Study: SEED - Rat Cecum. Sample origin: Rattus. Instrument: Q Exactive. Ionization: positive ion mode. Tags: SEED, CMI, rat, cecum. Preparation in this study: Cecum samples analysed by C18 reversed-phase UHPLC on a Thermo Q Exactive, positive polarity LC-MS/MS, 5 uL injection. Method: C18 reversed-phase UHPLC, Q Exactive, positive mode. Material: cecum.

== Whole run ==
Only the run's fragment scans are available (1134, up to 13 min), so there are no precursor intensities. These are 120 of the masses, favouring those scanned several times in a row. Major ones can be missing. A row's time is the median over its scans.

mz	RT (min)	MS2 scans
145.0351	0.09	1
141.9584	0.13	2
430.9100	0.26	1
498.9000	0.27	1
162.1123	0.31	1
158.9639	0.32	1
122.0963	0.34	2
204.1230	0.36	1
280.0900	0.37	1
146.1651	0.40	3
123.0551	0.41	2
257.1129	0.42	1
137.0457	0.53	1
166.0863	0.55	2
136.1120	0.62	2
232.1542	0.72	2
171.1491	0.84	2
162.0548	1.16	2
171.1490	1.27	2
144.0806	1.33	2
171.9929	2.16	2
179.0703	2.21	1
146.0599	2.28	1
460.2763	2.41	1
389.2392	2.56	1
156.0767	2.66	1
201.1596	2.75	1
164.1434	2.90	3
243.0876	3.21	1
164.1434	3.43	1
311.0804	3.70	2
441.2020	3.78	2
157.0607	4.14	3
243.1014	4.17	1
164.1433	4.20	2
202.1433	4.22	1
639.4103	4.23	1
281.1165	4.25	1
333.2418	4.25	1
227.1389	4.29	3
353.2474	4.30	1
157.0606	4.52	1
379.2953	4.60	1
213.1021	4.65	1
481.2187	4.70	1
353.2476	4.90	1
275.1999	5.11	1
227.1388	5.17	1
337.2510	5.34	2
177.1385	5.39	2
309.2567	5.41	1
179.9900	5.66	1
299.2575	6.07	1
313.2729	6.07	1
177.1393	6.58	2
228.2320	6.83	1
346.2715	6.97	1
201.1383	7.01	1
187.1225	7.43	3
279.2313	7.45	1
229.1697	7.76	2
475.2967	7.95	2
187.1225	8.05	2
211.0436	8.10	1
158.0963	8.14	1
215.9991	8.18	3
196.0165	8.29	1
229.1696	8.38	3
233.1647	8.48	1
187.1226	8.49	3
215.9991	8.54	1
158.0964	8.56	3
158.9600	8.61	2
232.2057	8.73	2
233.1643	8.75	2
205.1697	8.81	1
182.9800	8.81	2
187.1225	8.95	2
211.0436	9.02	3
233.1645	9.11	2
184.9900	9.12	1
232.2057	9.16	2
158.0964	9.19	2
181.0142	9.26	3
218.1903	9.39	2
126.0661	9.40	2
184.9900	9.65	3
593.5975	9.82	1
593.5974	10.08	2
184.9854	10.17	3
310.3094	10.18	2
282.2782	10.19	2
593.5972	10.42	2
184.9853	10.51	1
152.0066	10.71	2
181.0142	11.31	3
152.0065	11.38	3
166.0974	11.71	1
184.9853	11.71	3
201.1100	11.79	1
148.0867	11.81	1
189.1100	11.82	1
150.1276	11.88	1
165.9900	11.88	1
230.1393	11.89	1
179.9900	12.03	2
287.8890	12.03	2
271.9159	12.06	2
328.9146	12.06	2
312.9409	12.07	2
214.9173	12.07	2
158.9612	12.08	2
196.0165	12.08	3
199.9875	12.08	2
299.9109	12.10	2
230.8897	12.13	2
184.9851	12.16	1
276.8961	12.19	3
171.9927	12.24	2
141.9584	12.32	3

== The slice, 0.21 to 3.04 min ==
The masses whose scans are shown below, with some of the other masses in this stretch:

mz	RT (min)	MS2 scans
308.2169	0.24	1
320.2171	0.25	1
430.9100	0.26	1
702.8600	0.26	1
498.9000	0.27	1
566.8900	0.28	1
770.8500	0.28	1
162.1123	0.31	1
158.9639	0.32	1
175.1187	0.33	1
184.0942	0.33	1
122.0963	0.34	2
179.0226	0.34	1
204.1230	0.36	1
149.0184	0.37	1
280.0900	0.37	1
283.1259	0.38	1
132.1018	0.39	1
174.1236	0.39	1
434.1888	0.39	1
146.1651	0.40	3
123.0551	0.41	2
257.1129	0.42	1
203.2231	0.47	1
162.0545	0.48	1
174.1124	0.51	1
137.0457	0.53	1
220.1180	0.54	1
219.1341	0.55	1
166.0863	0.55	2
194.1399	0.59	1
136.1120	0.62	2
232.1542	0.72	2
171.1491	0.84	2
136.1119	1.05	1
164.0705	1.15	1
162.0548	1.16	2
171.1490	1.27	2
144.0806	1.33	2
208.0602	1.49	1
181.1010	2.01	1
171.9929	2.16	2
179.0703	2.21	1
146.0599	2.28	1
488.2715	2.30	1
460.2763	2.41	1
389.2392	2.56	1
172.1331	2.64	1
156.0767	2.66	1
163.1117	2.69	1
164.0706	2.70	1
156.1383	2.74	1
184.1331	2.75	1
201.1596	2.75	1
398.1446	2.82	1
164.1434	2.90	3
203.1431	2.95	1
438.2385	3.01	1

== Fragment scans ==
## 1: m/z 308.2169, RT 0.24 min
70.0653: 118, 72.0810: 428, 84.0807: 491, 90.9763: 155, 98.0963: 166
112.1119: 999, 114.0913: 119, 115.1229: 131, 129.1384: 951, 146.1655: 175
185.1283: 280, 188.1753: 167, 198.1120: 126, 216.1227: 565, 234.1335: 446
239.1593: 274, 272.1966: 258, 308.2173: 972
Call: Assigned product ions: 129.1384 C7H17N2+, 112.1119 C7H14N+. Likely formula C13H29N3O5 ([M+H]+, ion C13H30N3O5+). Estimated probability 0.94. Likely class: Organooxygen compounds.

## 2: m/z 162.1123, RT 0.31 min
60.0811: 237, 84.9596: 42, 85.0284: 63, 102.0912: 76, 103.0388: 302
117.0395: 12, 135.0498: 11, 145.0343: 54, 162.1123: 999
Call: Fragments: 103.0388 C4H7O3+, 60.0811 C3H10N+. Ion formula C7H16NO3+; adduct and structure open. Estimated probability 1.00.

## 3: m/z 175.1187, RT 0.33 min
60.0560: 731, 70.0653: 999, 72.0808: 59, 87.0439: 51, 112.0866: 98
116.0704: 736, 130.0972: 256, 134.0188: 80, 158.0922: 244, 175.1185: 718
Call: Fragment formulas: 158.0922 C6H12N3O2+, 130.0972 C5H12N3O+, 116.0704 C5H10NO2+, 112.0866 C5H10N3+, 72.0808 C4H10N+, 70.0653 C4H8N+. Arginine, C6H14N4O2, [M+H]+, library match (level 2). SMILES N=C(N)NCCCC(N)C(=O)O. Belongs to Organic acids and derivatives > Carboxylic acids and derivatives.

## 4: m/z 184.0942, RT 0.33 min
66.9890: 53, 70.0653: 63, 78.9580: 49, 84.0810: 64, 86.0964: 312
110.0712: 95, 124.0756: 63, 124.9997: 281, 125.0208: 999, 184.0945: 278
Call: [M+Na]+ of C7H15NO3; best candidate, uncertain: Carnitine, C[N+](C)(C)CC(O)CC(=O)O. Estimated probability 0.63.
Possible structures for C7H16NO3 [M+Na]+ (probability): Carnitine, C[N+](C)(C)CC(O)CC(=O)O, p=63% | not listed, p=37%

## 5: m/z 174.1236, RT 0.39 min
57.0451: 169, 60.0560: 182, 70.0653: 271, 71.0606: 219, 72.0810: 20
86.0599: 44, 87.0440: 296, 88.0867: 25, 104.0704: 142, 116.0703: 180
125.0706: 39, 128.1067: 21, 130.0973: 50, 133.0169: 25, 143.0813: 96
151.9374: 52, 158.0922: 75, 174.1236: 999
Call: Assigned product ions: 116.0703 C5H10NO2+, 87.0440 C4H7O2+, 71.0606 C3H7N2+, 70.0653 C4H8N+. Likely formula C7H15N3O2 ([M+H]+, ion C7H16N3O2+). Estimated probability 0.93. Likely class: Carboxylic acids and derivatives.
Possible structures for C7H15N3O2 [M+H]+ (probability): CN=C(NC)NCCCC(=O)O (in silico), p=21% | not listed, p=79%

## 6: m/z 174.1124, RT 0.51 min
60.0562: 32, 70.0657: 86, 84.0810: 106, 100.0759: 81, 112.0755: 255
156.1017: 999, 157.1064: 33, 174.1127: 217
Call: Assigned product ions: 156.1017 C8H14NO2+, 112.0755 C6H10NO+, 100.0759 C5H10NO+, 84.0810 C5H10N+, 70.0657 C4H8N+. Likely formula C8H15NO3 ([M+H]+, ion C8H16NO3+). Estimated probability 0.97.

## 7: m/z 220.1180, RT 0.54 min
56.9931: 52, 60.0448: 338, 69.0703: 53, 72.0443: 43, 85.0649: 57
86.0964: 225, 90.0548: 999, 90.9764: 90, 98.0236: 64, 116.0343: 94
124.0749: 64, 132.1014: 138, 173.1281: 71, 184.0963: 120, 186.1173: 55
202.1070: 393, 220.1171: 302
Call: Assigned product ions: 202.1070 C9H16NO4+, 184.0963 C9H14NO3+, 124.0749 C7H10NO+, 116.0343 C4H6NO3+, 98.0236 C4H4NO2+, 90.0548 C3H8NO2+. Level 3: C9H17NO5 | [M+H]+ | pantothenic acid or isomer | CC(C)(CO)C(O)C(=O)NCCC(=O)O. (Organic oxygen compounds / Organooxygen compounds)

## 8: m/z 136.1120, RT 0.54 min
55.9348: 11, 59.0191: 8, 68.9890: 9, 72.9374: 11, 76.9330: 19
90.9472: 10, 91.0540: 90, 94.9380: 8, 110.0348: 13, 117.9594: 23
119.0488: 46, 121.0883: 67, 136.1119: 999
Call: Ion formula C9H14N+; adduct and structure open. Estimated probability 1.00.

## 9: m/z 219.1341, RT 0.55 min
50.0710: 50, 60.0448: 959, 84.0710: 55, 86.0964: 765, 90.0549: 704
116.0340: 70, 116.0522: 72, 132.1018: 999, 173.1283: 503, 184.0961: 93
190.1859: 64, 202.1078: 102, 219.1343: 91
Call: Fragment formulas: 132.1018 C6H14NO2+, 60.0448 C2H6NO+. Formula C9H18N2O4, ion [M+H]+. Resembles Serylleucine (CC(C)CC(NC(=O)C(N)CO)C(=O)O) but not peak for peak; possibly an isomer. (Organic acids and derivatives / Carboxylic acids and derivatives)

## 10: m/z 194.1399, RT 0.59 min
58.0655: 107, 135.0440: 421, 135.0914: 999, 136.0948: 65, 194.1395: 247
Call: Likely formula C9H15N5 ([M+H]+, ion C9H16N5+). Estimated probability 0.92.

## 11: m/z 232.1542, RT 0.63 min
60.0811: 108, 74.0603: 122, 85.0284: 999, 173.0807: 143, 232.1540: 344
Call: Fragment formulas: 173.0807 C8H13O4+, 85.0284 C4H5O2+. acylcarnitine; CAR 4:0; C11H21NO4; [M+H]+.

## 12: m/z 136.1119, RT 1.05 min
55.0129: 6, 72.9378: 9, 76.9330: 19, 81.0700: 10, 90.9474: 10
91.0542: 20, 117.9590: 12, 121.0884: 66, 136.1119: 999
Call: Fragments: 91.0542 C7H7+, 81.0700 C6H9+. Ion formula C9H14N+; adduct and structure open. Estimated probability 1.00.

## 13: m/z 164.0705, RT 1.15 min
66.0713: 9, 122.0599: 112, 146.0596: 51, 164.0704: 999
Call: Peaks explained: 146.0596 C9H8NO+, 122.0599 C7H8NO+. Likely formula C9H9NO2 ([M+H]+, ion C9H10NO2+). Estimated probability 0.90.
Possible structures for C9H9NO2 [M+H]+ (probability): O=C1CCc2cccc(O)c2N1, p=27% | O=C1CCc2cc(O)ccc2N1, p=7% | 4a,6,7,8-tetrahydroquinoline-2,5-dione, O=C1C=CC2C(=O)CCCC2=N1, p=7% | o-nitrosopropiophenone, CCC(=O)c1ccccc1N=O, p=3% | not listed, p=56%

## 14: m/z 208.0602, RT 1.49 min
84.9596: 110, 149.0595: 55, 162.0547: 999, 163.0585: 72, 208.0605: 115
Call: Fragment formulas: 162.0547 C9H8NO2+, 149.0595 C9H9O2+. Likely formula C10H9NO4 ([M+H]+, ion C10H10NO4+). Estimated probability 0.92.

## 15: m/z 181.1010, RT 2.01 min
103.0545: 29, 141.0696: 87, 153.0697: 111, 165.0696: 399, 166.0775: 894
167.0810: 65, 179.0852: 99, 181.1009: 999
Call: Fragments: 165.0696 C13H9+, 153.0697 C12H9+, 141.0696 C11H9+. Ion formula C14H13+; adduct and structure open. Estimated probability 1.00.

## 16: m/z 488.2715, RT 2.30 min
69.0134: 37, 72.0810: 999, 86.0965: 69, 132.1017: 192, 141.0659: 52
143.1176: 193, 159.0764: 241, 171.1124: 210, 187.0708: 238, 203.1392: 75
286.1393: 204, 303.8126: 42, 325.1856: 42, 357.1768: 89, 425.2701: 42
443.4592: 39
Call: Assigned ions: 187.0708 C7H11N2O4+, 159.0764 C6H11N2O3+, 72.0810 C4H10N+. Likely formula C21H37N5O8 ([M+H]+, ion C21H38N5O8+). Estimated probability 0.97. Likely class: Carboxylic acids and derivatives.
Possible structures for C21H37N5O8 [M+H]+ (probability): CC(C)CC(NC(=O)C(C)NC(=O)C(CC(=O)O)NC(=O)C(C)NC(=O)C(N)C(C)C)C(=O)O (in silico), p=10% | not listed, p=90%

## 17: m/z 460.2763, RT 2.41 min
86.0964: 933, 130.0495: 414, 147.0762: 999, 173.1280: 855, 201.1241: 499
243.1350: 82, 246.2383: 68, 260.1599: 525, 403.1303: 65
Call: Assigned product ions: 260.1599 C11H22N3O4+, 173.1280 C8H17N2O2+, 147.0762 C5H11N2O3+, 86.0964 C5H12N+. Likely formula C20H37N5O7 ([M+H]+, ion C20H38N5O7+). Estimated probability 1.00.

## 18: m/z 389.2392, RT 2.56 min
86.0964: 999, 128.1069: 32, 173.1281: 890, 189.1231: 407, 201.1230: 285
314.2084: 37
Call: Fragment formulas: 173.1281 C8H17N2O2+, 86.0964 C5H12N+. Likely formula C17H32N4O6 ([M+H]+, ion C17H33N4O6+). Estimated probability 0.98. Likely class: Polypeptides.
Possible structures for C17H32N4O6 [M+H]+ (probability): CC(C)CC(NC(=O)C(N)CO)C(=O)NC(CC(C)C)C(=O)NCC(=O)O (in silico), p=12% | CCC(C)C(NC(=O)C(N)CO)C(=O)NC(CC(C)C)C(=O)NCC(=O)O (in silico), p=3% | not listed, p=85%

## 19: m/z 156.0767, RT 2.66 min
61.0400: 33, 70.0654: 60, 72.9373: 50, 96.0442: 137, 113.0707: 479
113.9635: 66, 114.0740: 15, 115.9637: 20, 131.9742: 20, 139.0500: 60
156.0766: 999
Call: Assigned ions: 139.0500 C6H7N2O2+, 113.0707 C5H9N2O+, 96.0442 C5H6NO+, 70.0654 C4H8N+. Likely formula C6H9N3O2 ([M+H]+, ion C6H10N3O2+). Estimated probability 0.94. Likely class: Diazines.
Possible structures for C6H9N3O2 [M+H]+ (probability): 6-amino-5-ethyl-1H-pyrimidine-2,4-dione, CCc1c(N)[nH]c(=O)[nH]c1=O, p=30% | not listed, p=70%

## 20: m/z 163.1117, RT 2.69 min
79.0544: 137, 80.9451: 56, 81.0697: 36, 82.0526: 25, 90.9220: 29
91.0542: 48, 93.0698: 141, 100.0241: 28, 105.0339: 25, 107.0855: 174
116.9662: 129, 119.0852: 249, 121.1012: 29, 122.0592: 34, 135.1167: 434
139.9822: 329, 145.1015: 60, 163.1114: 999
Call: Ion formula C11H15O+; adduct and structure open. Estimated probability 1.00.

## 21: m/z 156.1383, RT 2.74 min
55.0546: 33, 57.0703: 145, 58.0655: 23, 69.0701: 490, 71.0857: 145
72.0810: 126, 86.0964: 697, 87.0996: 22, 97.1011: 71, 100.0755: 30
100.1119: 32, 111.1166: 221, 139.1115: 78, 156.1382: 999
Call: Ion formula C9H18NO+; adduct and structure open. Estimated probability 1.00.

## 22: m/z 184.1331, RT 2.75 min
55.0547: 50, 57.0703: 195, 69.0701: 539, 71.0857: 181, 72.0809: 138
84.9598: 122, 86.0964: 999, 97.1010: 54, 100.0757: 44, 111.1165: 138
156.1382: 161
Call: Assigned product ions: 86.0964 C5H12N+, 69.0701 C5H9+. Ion formula C10H18NO2+; adduct and structure open. Estimated probability 0.99.

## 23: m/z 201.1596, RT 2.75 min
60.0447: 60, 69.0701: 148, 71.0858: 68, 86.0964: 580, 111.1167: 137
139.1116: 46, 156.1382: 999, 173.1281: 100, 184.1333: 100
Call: Fragments: 184.1333 C10H18NO2+, 173.1281 C8H17N2O2+, 156.1382 C9H18NO+, 111.1167 C8H15+, 86.0964 C5H12N+, 69.0701 C5H9+. Ion formula C10H21N2O2+; adduct and structure open. Estimated probability 0.98.

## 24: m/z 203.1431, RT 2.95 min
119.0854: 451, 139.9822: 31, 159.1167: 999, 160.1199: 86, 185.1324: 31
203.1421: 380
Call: Assigned product ions: 159.1167 C12H15+, 119.0854 C9H11+. Ion formula C14H19O+; adduct and structure open. Estimated probability 0.99.

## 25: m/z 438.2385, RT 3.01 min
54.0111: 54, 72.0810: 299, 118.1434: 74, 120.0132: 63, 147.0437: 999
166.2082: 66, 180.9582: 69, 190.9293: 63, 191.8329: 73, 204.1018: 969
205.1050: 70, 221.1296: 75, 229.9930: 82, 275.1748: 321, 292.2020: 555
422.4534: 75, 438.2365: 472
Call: Neutral losses: C9H6O2 (a coumaroyl unit) to 292.2020. Characteristic ions: 147.0437 coumaroyl acylium. C25H31N3O4, [M+H]+: Dicoumaroyl Spermidine or an isomer (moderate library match). C(=Cc1ccc(O)cc1)C(=O)NCCCCNCCCNC(=O)C=Cc1ccc(O)cc1. Class: Benzene and substituted derivatives.

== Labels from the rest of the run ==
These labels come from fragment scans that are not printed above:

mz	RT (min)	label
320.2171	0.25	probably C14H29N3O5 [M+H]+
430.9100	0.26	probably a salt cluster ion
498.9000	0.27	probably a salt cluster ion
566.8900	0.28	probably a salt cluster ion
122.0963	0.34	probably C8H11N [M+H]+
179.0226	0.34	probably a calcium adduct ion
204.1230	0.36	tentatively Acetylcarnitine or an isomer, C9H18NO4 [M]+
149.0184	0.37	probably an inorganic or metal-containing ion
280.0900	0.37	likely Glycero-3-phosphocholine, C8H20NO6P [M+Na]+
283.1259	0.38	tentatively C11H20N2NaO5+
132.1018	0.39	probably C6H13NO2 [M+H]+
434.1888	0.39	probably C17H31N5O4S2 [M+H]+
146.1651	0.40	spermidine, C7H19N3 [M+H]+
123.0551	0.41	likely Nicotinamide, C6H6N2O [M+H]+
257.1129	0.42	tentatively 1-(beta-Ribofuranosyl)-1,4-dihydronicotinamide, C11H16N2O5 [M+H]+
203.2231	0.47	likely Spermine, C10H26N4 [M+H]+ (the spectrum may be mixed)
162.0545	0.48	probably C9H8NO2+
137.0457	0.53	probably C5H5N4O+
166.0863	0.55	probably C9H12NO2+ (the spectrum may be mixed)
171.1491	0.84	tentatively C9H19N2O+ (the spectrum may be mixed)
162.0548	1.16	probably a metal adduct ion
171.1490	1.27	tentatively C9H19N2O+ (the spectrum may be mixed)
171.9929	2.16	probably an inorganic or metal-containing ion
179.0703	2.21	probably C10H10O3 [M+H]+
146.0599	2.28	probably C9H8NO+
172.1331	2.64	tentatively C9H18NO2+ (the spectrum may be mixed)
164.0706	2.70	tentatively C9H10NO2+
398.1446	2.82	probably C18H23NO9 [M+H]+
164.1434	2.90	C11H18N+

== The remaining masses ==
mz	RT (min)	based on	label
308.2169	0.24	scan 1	probably C13H29N3O5 [M+H]+
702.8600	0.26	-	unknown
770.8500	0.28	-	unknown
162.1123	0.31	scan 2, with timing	probably [M+H]+ of the molecule that gives 184.0942 (tentatively Carnitine)
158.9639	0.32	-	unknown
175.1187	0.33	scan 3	putatively Arginine, C6H14N4O2 [M+H]+
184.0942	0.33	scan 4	tentatively Carnitine, C7H15NO3 [M+Na]+
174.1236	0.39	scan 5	probably C7H15N3O2 [M+H]+
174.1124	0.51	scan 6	probably C8H15NO3 [M+H]+
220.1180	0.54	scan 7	tentatively pantothenic acid or an isomer, C9H17NO5 [M+H]+
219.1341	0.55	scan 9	tentatively Serylleucine or an isomer, C9H18N2O4 [M+H]+
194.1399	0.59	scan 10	probably C9H15N5 [M+H]+
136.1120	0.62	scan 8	C9H14N+
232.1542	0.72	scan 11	CAR 4:0, C11H21NO4 [M+H]+
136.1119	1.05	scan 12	C9H14N+
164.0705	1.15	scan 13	probably C9H9NO2 [M+H]+
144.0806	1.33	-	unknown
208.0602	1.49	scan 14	probably C10H9NO4 [M+H]+
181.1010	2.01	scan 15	C14H13+
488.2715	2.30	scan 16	probably C21H37N5O8 [M+H]+
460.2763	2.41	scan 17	probably C20H37N5O7 [M+H]+
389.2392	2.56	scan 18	probably C17H32N4O6 [M+H]+
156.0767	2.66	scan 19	probably C6H9N3O2 [M+H]+
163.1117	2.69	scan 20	C11H15O+
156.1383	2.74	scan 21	C9H18NO+
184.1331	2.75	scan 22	C10H18NO2+
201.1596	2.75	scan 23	C10H21N2O2+
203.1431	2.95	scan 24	C14H19O+
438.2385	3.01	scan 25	tentatively Dicoumaroyl Spermidine or an isomer, C25H31N3O4 [M+H]+

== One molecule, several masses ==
- At 0.33 min, 2 masses probably come from one molecule, tentatively Carnitine (C7H15NO3): 184.0942 [M+Na]+ and 162.1123 [M+H]+.